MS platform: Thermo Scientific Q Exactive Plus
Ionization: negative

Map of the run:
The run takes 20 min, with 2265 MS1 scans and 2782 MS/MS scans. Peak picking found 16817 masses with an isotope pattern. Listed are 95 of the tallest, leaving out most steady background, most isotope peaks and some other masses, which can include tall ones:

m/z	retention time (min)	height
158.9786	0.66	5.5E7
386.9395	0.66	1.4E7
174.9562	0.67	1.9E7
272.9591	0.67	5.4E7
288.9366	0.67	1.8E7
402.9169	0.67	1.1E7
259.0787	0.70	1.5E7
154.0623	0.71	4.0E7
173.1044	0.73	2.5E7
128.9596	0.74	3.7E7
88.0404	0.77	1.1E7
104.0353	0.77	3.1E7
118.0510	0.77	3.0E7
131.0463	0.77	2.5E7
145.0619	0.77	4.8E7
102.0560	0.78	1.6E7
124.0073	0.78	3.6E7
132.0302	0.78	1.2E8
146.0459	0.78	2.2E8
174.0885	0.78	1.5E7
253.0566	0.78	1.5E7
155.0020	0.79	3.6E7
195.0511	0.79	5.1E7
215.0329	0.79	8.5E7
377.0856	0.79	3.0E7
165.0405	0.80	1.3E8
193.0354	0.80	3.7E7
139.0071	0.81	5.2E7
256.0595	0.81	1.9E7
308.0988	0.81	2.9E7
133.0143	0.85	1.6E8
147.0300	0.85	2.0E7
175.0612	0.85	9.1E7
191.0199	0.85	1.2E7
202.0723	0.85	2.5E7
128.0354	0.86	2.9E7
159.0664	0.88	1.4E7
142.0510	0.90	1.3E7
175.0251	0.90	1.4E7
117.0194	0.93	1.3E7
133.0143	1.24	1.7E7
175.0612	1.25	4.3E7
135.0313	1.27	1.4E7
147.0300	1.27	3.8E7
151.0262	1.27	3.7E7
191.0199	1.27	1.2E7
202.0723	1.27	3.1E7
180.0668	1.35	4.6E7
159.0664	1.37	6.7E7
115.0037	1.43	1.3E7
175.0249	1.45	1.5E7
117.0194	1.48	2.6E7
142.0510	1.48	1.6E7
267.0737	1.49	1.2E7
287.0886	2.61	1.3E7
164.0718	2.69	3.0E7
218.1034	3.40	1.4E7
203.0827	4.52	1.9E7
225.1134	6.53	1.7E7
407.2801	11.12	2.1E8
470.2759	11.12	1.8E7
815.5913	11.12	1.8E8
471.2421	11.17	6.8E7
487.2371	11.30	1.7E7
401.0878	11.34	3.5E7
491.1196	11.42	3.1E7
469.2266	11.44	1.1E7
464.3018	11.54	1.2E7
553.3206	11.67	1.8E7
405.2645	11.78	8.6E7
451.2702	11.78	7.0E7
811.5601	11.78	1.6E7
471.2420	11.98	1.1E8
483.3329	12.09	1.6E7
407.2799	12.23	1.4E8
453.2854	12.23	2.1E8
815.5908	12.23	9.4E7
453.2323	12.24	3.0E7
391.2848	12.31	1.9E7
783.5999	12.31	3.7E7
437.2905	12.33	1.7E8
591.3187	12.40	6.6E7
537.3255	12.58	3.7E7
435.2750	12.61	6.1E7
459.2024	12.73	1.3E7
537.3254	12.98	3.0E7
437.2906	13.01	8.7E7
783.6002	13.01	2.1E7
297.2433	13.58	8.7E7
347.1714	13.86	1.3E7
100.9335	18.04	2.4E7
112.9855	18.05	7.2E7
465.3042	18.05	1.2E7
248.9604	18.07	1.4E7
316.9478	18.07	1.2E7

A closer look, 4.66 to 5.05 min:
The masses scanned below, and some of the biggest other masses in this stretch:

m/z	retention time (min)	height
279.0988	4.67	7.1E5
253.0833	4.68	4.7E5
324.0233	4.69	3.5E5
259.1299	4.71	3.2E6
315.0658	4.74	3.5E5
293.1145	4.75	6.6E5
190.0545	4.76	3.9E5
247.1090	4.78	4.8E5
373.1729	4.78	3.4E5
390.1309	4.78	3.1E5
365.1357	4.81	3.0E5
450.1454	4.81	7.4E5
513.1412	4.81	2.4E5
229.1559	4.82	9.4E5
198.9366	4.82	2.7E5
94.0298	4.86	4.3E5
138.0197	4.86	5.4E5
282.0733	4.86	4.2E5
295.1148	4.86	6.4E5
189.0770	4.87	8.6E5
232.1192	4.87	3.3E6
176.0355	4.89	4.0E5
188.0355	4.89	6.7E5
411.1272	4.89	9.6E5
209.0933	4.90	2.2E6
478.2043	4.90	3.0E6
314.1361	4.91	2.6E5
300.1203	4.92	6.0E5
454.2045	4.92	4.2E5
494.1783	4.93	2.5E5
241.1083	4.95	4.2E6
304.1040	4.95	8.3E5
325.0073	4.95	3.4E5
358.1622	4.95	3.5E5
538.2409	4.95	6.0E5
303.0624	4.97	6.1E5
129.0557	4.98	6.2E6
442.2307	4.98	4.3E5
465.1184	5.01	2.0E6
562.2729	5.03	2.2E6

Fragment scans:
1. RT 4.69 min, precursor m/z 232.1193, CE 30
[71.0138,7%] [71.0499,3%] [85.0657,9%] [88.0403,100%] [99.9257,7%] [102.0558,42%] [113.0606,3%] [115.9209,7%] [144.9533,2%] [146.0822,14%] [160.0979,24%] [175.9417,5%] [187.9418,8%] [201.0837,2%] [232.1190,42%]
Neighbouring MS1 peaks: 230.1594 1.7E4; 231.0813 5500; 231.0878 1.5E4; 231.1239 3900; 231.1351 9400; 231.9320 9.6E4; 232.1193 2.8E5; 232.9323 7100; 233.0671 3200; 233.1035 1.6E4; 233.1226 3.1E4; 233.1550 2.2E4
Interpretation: Likely formula C10H19NO5 ([M-H]-, ion C10H18NO5-).
Annotated peaks:
- 232.1190 precursor
- 160.0979 C7H14NO3- (C3H4O2 lost)
- 146.0822 C6H12NO3- (C4H6O2 lost)
- 102.0558 C4H8NO2-
- 88.0403 C3H6NO2-
- 85.0657 C5H9O-
- 71.0138 C3H3O2-
Ranked candidates for C10H19NO5 [M-H]-:
- CC(O)C(C)(C)C(O)C(=O)NCCC(=O)O: 0.45
- CC(C)(CCO)C(O)C(=O)NCCC(=O)O: 0.04
- COCC(C)(C)C(O)C(=O)NCCC(=O)O: 0.03
- other: 0.48

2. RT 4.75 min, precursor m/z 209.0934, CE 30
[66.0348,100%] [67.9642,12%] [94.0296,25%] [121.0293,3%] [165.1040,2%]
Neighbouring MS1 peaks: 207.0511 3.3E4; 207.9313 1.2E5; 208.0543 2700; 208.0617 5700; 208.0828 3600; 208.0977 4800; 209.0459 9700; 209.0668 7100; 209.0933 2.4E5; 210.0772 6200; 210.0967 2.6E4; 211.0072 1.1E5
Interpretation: Likely formula C10H14N2O3 ([M-H]-, ion C10H13N2O3-).
Annotated peaks:
- 94.0296 C5H4NO-
- 66.0348 C4H4N-
Ranked candidates for C10H14N2O3 [M-H]-:
- 3-methyl-2-(1H-pyrrole-2-carbonylamino)butanoic acid, CC(C)C(NC(=O)c1ccc[nH]1)C(=O)O: 0.40
- 1-(6-hydroxy-3-pyridyl)-4-(methylamino)butan-1-one, CNCCCC(=O)c1ccc(O)nc1O: 0.05
- CC(C)C(N)C(=O)n1cccc1C(=O)O (in silico): 0.03
- other: 0.52

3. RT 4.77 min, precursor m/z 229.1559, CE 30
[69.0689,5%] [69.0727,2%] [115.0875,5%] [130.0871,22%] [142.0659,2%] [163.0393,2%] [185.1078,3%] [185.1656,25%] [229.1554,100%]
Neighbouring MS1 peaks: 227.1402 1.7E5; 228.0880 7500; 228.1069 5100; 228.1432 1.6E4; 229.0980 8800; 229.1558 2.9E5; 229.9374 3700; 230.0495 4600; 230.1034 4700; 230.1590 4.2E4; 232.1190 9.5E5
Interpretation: Likely formula C11H22N2O3 ([M-H]-, ion C11H21N2O3-). Likely class: Carboxylic acids and derivatives.
Annotated peaks:
- 229.1554 precursor
- 185.1656 C10H21N2O- (CO2 lost)
- 130.0871 C6H12NO2- (C5H9NO lost)
- 115.0875 C5H11N2O-
Ranked candidates for C11H22N2O3 [M-H]-:
- Valylleucine, CC(C)CC(NC(=O)C(N)C(C)C)C(=O)O: 0.19
- ValylIsoleucine, CCC(C)C(NC(=O)C(N)C(C)C)C(=O)O: 0.10
- other: 0.71

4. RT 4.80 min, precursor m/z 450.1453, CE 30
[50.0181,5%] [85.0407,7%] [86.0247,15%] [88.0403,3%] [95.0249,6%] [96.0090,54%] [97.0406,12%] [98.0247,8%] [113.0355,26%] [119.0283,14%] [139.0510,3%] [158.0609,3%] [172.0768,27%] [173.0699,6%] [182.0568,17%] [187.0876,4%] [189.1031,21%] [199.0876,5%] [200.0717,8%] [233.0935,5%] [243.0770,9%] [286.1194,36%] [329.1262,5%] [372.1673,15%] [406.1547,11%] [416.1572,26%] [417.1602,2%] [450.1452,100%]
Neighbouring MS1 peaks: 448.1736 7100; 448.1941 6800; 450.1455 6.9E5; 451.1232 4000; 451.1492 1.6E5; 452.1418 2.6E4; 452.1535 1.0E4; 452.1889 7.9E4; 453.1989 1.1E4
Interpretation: Neutral losses: H2S to 416.1572, CO2 to 406.1547.

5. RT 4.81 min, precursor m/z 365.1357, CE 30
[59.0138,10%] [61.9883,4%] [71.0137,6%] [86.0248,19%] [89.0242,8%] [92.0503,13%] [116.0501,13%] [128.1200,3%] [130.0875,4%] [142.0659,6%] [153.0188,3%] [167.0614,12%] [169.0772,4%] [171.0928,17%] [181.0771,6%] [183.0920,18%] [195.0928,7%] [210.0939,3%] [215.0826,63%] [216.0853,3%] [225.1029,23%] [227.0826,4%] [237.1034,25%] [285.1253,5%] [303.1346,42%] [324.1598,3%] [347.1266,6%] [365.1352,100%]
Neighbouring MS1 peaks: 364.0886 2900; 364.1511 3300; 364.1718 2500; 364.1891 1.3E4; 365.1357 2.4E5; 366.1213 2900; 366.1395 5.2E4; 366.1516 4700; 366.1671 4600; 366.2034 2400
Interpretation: [M-H]- of C17H22N2O7; a weak lead is O=C(O)C1Cc2c([nH]c3ccccc23)C(C(O)C(O)C(O)C(O)CO)N1 or something close to it.
Annotated peaks:
- 365.1352 precursor
- 303.1346 C16H19N2O4- (CH2O3 lost)
- 285.1253 C16H17N2O3- (CH4O4 lost)
- 237.1034 C15H13N2O-
- 227.0826 C13H11N2O2-
- 225.1029 C14H13N2O-
- 215.0826 C12H11N2O2-
- 195.0928 C13H11N2-
- 183.0920 C12H11N2-
- 181.0771 C12H9N2-
- 171.0928 C11H11N2-
- 169.0772 C11H9N2-
- 167.0614 C11H7N2-
- 153.0188 C7H5O4-
- 142.0659 C10H8N-
- 130.0875 C6H12NO2-
- 116.0501 C8H6N-
- 92.0503 C6H6N-
- 89.0242 C3H5O3-
- 86.0248 C3H4NO2-
- 71.0137 C3H3O2-
- 59.0138 C2H3O2-
Ranked candidates for C17H22N2O7 [M-H]-:
- O=C(O)C1Cc2c([nH]c3ccccc23)C(C(O)C(O)C(O)C(O)CO)N1: 0.41
- Tryptophan 2-C-mannoside, NC(Cc1c(C2OC(CO)C(O)C(O)C2O)[nH]c2ccccc12)C(=O)O: 0.04
- other: 0.55

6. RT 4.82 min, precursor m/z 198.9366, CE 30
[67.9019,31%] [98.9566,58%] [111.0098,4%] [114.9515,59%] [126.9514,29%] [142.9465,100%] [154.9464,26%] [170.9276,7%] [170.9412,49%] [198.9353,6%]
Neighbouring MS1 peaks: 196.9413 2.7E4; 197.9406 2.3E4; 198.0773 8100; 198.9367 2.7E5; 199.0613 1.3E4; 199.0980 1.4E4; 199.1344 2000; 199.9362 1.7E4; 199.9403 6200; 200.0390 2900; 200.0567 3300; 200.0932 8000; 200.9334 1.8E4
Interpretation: Likely inorganic or metal-containing ion.

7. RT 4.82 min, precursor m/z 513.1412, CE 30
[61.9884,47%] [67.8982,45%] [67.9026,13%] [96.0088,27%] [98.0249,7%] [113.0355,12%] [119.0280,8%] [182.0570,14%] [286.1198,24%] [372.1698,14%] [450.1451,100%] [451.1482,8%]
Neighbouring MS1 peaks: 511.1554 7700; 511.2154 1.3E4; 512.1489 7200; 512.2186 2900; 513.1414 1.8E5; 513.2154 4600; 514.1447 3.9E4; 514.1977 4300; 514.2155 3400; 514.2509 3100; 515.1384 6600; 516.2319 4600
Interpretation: Unassigned.

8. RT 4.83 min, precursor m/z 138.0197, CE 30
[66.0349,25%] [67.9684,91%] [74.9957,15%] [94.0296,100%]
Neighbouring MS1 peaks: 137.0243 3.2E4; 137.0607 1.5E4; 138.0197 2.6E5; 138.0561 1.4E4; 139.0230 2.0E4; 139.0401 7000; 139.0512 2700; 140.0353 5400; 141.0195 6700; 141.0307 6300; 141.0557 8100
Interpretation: Likely formula C6H5NO3 ([M-H]-, ion C6H4NO3-).
Annotated peaks:
- 94.0296 C5H4NO- (CO2 lost)
- 66.0349 C4H4N- (C2O3 lost)
Ranked candidates for C6H5NO3 [M-H]-:
- 3-hydroxypicolinic acid, O=C(O)c1ncccc1O: 0.48
- 6-hydroxynicotinate, O=C(O)c1ccc(=O)[nH]c1: 0.06
- 2-oxo-1H-pyridine-3-carboxylic acid, O=C(O)c1ccc[nH]c1=O: 0.05
- other: 0.41

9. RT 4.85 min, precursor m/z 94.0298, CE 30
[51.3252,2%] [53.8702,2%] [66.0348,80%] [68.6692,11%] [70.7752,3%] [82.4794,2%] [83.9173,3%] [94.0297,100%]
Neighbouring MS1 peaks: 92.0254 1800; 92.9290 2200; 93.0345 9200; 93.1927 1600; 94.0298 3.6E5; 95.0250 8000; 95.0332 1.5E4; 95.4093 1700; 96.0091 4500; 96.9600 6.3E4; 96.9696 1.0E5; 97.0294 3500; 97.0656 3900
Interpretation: Elutes with scan 8, which has this ion among its fragments, so it may be a piece formed before the scan. Without that clue: Likely formula C5H5NO ([M-H]-, ion C5H4NO-). A better scan would help confirm this.
Annotated peaks:
- 94.0297 precursor
- 66.0348 C4H4N- (CO lost)

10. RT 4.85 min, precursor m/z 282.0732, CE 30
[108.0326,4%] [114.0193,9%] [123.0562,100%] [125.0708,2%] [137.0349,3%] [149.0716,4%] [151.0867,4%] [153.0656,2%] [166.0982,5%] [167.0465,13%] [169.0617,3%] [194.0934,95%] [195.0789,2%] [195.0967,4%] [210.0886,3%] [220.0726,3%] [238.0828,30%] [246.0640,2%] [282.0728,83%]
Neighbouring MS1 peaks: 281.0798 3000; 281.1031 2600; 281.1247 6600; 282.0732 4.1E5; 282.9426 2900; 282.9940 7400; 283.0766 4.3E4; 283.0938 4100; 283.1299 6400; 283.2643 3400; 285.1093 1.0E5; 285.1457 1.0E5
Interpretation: Tentative composition C11H12N3O6-.
Annotated peaks:
- 282.0728 precursor
- 238.0828 C10H12N3O4- (CO2 lost)
- 194.0934 C9H12N3O2- (C2O4 lost)
- 167.0465 C7H7N2O3-
- 166.0982 C8H12N3O-
- 123.0562 C6H7N2O-
- 114.0193 C4H4NO3-
Ranked candidates for C11H13N3O6 [M-H]-:
- Cucumopine, O=C(O)CCC1(C(=O)O)NC(C(=O)O)Cc2nc[nH]c21: 0.24
- Cc1n[nH]c(=O)c(C(=O)N(CC(=O)O)CC(=O)O)c1C: 0.04
- other: 0.72

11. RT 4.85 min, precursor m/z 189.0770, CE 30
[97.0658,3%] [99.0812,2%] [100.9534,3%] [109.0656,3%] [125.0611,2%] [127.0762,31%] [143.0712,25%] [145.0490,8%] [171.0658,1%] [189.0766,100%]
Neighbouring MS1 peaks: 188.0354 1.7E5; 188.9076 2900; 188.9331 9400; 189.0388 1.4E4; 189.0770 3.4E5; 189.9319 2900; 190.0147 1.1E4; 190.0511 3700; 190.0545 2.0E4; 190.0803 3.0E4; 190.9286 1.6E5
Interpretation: Ion formula C8H13O5-; adduct and structure open.
Annotated peaks:
- 189.0766 precursor
- 171.0658 C8H11O4- (H2O lost)
- 143.0712 C7H11O3- (CH2O2 lost)
- 127.0762 C7H11O2- (CH2O3 lost)
- 125.0611 C7H9O2- (CH2O2 + H2O lost)
- 109.0656 C7H9O- (CH4O4 lost)
- 99.0812 C6H11O- (C2H2O4 lost)
- 97.0658 C6H9O- (C2H4O4 lost)

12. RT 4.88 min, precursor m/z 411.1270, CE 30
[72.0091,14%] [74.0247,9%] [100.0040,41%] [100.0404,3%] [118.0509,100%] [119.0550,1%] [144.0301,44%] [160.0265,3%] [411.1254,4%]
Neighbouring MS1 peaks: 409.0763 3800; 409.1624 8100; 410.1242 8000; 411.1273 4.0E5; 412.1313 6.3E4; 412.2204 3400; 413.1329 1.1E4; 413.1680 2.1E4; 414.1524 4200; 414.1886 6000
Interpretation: Likely N6-Threonylcarbamoyladenosine, CC(O)C(NC(=O)Nc1ncnc2c1ncn2C1OC(CO)C(O)C1O)C(=O)O (C15H20N6O8, [M-H]-). Likely class: Purine nucleosides.
Annotated peaks:
- 411.1254 precursor
- 144.0301 C5H6NO4- from *C(=O)NC(C(=O)O)C(C)O
- 118.0509 C4H8NO3- from *NC(C(=O)O)C(C)O
- 100.0040 C3H2NO3-
- 74.0247 C2H4NO2- glycinate
- 72.0091 C2H2NO2-
Ranked candidates for C15H20N6O8 [M-H]-:
- N6-Threonylcarbamoyladenosine, CC(O)C(NC(=O)Nc1ncnc2c1ncn2C1OC(CO)C(O)C1O)C(=O)O: 0.86
- other: 0.14

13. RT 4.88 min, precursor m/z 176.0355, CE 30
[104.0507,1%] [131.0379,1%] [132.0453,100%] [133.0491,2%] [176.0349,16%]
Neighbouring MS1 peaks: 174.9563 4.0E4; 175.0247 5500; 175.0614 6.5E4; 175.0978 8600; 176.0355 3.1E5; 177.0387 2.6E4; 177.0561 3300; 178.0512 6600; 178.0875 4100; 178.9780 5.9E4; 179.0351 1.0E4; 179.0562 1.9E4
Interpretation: Likely formula C9H7NO3 ([M-H]-, ion C9H6NO3-).
Annotated peaks:
- 176.0349 precursor
- 132.0453 C8H6NO- (CO2 lost)

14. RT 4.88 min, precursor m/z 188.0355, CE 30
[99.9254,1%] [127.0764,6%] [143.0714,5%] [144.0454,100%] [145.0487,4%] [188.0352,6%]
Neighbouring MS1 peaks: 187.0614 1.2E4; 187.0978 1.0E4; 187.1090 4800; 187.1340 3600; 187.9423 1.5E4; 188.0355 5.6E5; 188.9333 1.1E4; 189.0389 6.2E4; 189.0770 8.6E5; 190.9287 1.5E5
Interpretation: Likely formula C10H7NO3 ([M-H]-, ion C10H6NO3-).
Annotated peaks:
- 188.0352 precursor
- 144.0454 C9H6NO- (CO2 lost)
Ranked candidates for C10H7NO3 [M-H]-:
- Kynurenic acid, O=C(O)c1cc(=O)c2ccccc2[nH]1: 0.36
- 4-oxo-1H-quinoline-3-carboxylic acid, O=C(O)c1cnc2ccccc2c1O: 0.04
- other: 0.60

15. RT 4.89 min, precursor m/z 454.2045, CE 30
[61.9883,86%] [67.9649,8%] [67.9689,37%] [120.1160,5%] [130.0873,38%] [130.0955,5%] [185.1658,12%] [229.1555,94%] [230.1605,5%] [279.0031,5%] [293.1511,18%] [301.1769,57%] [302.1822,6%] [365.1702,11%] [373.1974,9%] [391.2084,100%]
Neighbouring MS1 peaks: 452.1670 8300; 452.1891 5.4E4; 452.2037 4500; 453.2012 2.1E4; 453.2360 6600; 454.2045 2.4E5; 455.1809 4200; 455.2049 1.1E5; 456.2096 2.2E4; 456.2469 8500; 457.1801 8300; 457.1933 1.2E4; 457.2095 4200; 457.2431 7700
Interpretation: Unknown.

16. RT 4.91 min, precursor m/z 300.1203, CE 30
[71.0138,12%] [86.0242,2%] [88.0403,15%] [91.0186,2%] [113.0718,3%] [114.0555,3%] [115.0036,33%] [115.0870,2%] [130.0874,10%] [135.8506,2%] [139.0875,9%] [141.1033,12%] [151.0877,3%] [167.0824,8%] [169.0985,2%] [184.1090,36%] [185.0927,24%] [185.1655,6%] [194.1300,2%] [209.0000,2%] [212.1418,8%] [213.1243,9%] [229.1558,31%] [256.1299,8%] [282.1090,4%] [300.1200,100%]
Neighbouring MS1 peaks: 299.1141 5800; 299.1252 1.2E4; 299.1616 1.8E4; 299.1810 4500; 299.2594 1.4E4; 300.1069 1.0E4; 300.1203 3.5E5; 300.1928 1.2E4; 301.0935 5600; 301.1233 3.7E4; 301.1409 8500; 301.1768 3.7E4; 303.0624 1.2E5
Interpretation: Likely formula C12H19N3O6 ([M-H]-, ion C12H18N3O6-).
Annotated peaks:
- 300.1200 precursor
- 282.1090 C12H16N3O5- (H2O lost)
- 256.1299 C11H18N3O4- (CO2 lost)
- 213.1243 C10H17N2O3- (C2HNO3 lost)
- 194.1300 C10H16N3O-
- 185.0927 C8H13N2O3-
- 184.1090 C8H14N3O2-
- 169.0985 C8H13N2O2-
- 167.0824 C8H11N2O2-
- 151.0877 C8H11N2O-
- 141.1033 C7H13N2O-
- 139.0875 C7H11N2O-
- 130.0874 C6H12NO2-
- 115.0870 C5H11N2O-
- 115.0036 C4H3O4-
- 114.0555 C5H8NO2-
- 113.0718 C5H9N2O-
- 88.0403 C3H6NO2-
- 86.0242 C3H4NO2-
- 71.0138 C3H3O2-

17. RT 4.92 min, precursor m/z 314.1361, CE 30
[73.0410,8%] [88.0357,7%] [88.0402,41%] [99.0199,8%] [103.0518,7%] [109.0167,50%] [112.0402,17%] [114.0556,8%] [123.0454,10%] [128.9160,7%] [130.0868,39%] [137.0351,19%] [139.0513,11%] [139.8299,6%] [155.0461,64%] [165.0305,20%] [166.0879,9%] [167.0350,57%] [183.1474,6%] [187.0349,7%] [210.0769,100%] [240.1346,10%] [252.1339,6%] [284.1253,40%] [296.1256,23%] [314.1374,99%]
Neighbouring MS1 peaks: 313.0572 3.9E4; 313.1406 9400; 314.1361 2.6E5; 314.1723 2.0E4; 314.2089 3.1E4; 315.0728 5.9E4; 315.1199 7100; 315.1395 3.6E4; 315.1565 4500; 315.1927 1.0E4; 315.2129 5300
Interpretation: Likely formula C13H21N3O6 ([M-H]-, ion C13H20N3O6-).
Annotated peaks:
- 314.1374 precursor
- 296.1256 C13H18N3O5- (H2O lost)
- 284.1253 C12H18N3O5- (CH2O lost)
- 240.1346 C11H18N3O3- (C2H2O3 lost)
- 210.0769 C10H12NO4-
- 167.0350 C8H7O4-
- 166.0879 C9H12NO2-
- 165.0305 C7H5N2O3-
- 155.0461 C6H7N2O3-
- 139.0513 C6H7N2O2-
- 137.0351 C6H5N2O2-
- 130.0868 C6H12NO2-
- 123.0454 C7H7O2-
- 114.0556 C5H8NO2-
- 112.0402 C5H6NO2-
- 109.0167 C5H3NO2-•
- 103.0518 C3H7N2O2-
- 99.0199 C3H3N2O2-
- 88.0402 C3H6NO2-
- 73.0410 C2H5N2O-

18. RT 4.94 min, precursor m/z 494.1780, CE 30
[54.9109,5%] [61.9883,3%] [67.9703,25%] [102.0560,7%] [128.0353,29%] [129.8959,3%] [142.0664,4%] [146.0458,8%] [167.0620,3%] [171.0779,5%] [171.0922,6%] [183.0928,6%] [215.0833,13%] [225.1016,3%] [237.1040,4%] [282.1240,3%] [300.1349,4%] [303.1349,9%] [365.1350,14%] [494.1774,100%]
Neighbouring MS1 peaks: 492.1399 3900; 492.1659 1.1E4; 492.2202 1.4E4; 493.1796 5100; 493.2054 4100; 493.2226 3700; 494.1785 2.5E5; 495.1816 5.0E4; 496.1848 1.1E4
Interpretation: Neutral losses: C5H7NO3 to 365.1350.

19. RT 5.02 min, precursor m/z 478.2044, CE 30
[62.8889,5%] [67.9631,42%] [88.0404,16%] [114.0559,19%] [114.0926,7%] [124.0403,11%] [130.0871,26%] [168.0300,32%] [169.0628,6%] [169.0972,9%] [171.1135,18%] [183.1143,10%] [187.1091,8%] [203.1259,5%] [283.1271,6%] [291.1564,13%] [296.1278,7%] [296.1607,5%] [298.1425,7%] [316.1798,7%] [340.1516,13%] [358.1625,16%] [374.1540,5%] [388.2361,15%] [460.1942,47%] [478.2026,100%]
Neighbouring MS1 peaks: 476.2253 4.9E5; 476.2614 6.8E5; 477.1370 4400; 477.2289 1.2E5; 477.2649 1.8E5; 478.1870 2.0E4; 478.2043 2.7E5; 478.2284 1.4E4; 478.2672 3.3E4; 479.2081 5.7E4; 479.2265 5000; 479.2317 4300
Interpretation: Tentative composition C19H32N3O11-.
Annotated peaks:
- 478.2026 precursor
- 460.1942 C19H30N3O10- (H2O lost)
- 358.1625 C15H24N3O7-
- 340.1516 C15H22N3O6-
- 316.1798 C18H24N2O3-•
- 298.1425 C15H22O6-•
- 296.1607 C14H22N3O4-
- 291.1564 C12H23N2O6-
- 187.1091 C8H15N2O3-
- 183.1143 C9H15N2O2-
- 171.1135 C8H15N2O2-
- 169.0972 C8H13N2O2-
- 168.0300 C7H6NO4-
- 130.0871 C6H12NO2-
- 124.0403 C6H6NO2-
- 114.0926 C6H12NO-
- 114.0559 C5H8NO2-
- 88.0404 C3H6NO2-

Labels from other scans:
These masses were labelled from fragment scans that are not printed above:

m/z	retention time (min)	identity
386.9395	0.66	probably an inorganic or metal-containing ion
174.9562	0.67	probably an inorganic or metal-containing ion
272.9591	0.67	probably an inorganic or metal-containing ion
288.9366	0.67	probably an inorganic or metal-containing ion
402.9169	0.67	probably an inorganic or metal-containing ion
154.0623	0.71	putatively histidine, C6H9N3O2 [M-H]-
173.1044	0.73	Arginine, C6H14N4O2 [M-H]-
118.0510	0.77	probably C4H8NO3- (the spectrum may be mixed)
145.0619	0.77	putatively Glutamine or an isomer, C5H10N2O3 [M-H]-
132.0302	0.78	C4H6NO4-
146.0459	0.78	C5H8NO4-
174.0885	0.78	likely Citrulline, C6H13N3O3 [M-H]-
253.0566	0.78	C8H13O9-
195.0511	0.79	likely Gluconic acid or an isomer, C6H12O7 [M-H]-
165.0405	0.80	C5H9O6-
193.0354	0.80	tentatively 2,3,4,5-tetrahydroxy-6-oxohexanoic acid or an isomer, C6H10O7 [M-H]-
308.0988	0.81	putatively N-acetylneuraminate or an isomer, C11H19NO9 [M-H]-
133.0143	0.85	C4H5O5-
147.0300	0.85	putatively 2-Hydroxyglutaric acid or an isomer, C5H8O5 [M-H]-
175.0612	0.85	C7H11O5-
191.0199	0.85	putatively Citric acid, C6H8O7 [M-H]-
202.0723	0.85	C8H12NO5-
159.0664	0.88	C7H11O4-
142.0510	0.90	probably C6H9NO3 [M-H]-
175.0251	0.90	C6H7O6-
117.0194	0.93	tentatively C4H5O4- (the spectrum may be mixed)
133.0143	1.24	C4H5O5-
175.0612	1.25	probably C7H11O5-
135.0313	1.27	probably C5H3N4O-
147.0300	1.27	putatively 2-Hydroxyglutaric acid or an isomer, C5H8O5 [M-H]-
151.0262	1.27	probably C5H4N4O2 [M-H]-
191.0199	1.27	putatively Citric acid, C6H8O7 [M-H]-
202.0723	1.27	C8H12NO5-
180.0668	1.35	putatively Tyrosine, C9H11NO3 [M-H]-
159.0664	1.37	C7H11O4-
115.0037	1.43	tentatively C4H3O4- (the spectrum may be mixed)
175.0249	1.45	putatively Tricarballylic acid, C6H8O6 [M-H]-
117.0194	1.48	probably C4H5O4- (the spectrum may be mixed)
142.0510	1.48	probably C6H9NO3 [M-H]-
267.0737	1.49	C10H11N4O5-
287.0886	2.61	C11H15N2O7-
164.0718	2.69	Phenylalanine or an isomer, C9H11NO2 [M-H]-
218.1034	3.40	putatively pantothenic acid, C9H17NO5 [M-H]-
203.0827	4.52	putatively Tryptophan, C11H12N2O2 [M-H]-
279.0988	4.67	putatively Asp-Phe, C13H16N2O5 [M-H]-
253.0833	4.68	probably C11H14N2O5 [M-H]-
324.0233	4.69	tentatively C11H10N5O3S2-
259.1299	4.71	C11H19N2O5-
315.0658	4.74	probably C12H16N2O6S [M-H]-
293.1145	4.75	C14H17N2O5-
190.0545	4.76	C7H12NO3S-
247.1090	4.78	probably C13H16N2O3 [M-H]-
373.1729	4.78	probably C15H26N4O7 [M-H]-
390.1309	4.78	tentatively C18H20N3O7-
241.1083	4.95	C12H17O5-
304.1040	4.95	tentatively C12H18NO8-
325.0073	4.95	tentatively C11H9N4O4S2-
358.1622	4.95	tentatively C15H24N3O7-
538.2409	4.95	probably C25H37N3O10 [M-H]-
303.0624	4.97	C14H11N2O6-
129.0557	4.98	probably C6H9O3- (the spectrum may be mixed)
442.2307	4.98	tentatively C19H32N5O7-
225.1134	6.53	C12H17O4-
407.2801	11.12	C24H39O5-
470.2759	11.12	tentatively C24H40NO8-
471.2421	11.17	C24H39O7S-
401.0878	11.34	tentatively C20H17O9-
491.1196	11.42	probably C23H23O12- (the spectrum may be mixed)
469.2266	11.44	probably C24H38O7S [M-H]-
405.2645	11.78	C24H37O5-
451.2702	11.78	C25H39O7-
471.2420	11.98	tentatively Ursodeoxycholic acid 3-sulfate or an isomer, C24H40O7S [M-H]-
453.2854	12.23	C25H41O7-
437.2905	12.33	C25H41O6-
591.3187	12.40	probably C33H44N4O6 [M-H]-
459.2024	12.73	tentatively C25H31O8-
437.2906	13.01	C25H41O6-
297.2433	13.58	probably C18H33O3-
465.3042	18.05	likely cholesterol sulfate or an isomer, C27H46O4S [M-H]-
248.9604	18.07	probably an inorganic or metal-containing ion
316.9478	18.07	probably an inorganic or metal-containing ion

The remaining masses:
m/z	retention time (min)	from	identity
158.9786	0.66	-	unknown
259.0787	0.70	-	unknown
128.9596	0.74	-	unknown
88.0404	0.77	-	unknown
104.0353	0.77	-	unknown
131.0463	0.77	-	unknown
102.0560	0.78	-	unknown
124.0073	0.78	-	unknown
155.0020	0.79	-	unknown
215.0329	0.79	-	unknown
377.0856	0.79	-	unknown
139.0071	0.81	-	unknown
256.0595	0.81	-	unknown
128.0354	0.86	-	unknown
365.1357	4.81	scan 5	tentatively O=C(O)C1Cc2c([nH]c3ccccc23)C(C(O)C(O)C(O)C(O)CO)N1 or an isomer, C17H22N2O7 [M-H]-
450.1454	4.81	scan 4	unknown
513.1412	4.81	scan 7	unknown
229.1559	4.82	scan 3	probably C11H22N2O3 [M-H]-
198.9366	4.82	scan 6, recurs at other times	probably an inorganic or metal-containing ion (perhaps background, or a peak's tail)
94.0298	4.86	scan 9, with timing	C5H4NO-, probably an in-source fragment of the molecule that gives 138.0197 (C6H5NO3)
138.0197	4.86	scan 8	probably C6H5NO3 [M-H]-
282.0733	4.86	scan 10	tentatively C11H12N3O6-
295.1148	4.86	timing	probably [M+NO3]- of the molecule that gives 232.1192 (C10H19NO5)
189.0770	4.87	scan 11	C8H13O5-
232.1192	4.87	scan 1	probably C10H19NO5 [M-H]-
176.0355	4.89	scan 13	probably C9H7NO3 [M-H]-
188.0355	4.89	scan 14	probably C10H7NO3 [M-H]-
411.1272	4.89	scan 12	likely N6-Threonylcarbamoyladenosine, C15H20N6O8 [M-H]-
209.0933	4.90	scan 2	probably C10H14N2O3 [M-H]-
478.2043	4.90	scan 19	tentatively C19H32N3O11-
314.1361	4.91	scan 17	probably C13H21N3O6 [M-H]-
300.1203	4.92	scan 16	probably C12H19N3O6 [M-H]-
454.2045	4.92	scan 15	unknown
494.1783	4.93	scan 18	unknown
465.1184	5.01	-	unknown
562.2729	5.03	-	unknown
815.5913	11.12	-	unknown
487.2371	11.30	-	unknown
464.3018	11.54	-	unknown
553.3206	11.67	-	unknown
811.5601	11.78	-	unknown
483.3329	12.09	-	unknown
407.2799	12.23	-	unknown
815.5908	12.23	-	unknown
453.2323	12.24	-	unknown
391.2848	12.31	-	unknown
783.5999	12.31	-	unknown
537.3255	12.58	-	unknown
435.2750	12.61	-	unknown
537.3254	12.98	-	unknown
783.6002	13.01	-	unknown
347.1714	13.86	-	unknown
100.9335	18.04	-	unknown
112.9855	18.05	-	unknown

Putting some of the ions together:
- At 4.86 min, 2 masses probably come from one molecule, C6H5NO3: 138.0197 [M-H]- and 94.0298 fragment.
- At 4.87 min, 2 masses probably come from one molecule, C10H19NO5: 232.1192 [M-H]- and 295.1148 [M+NO3]-.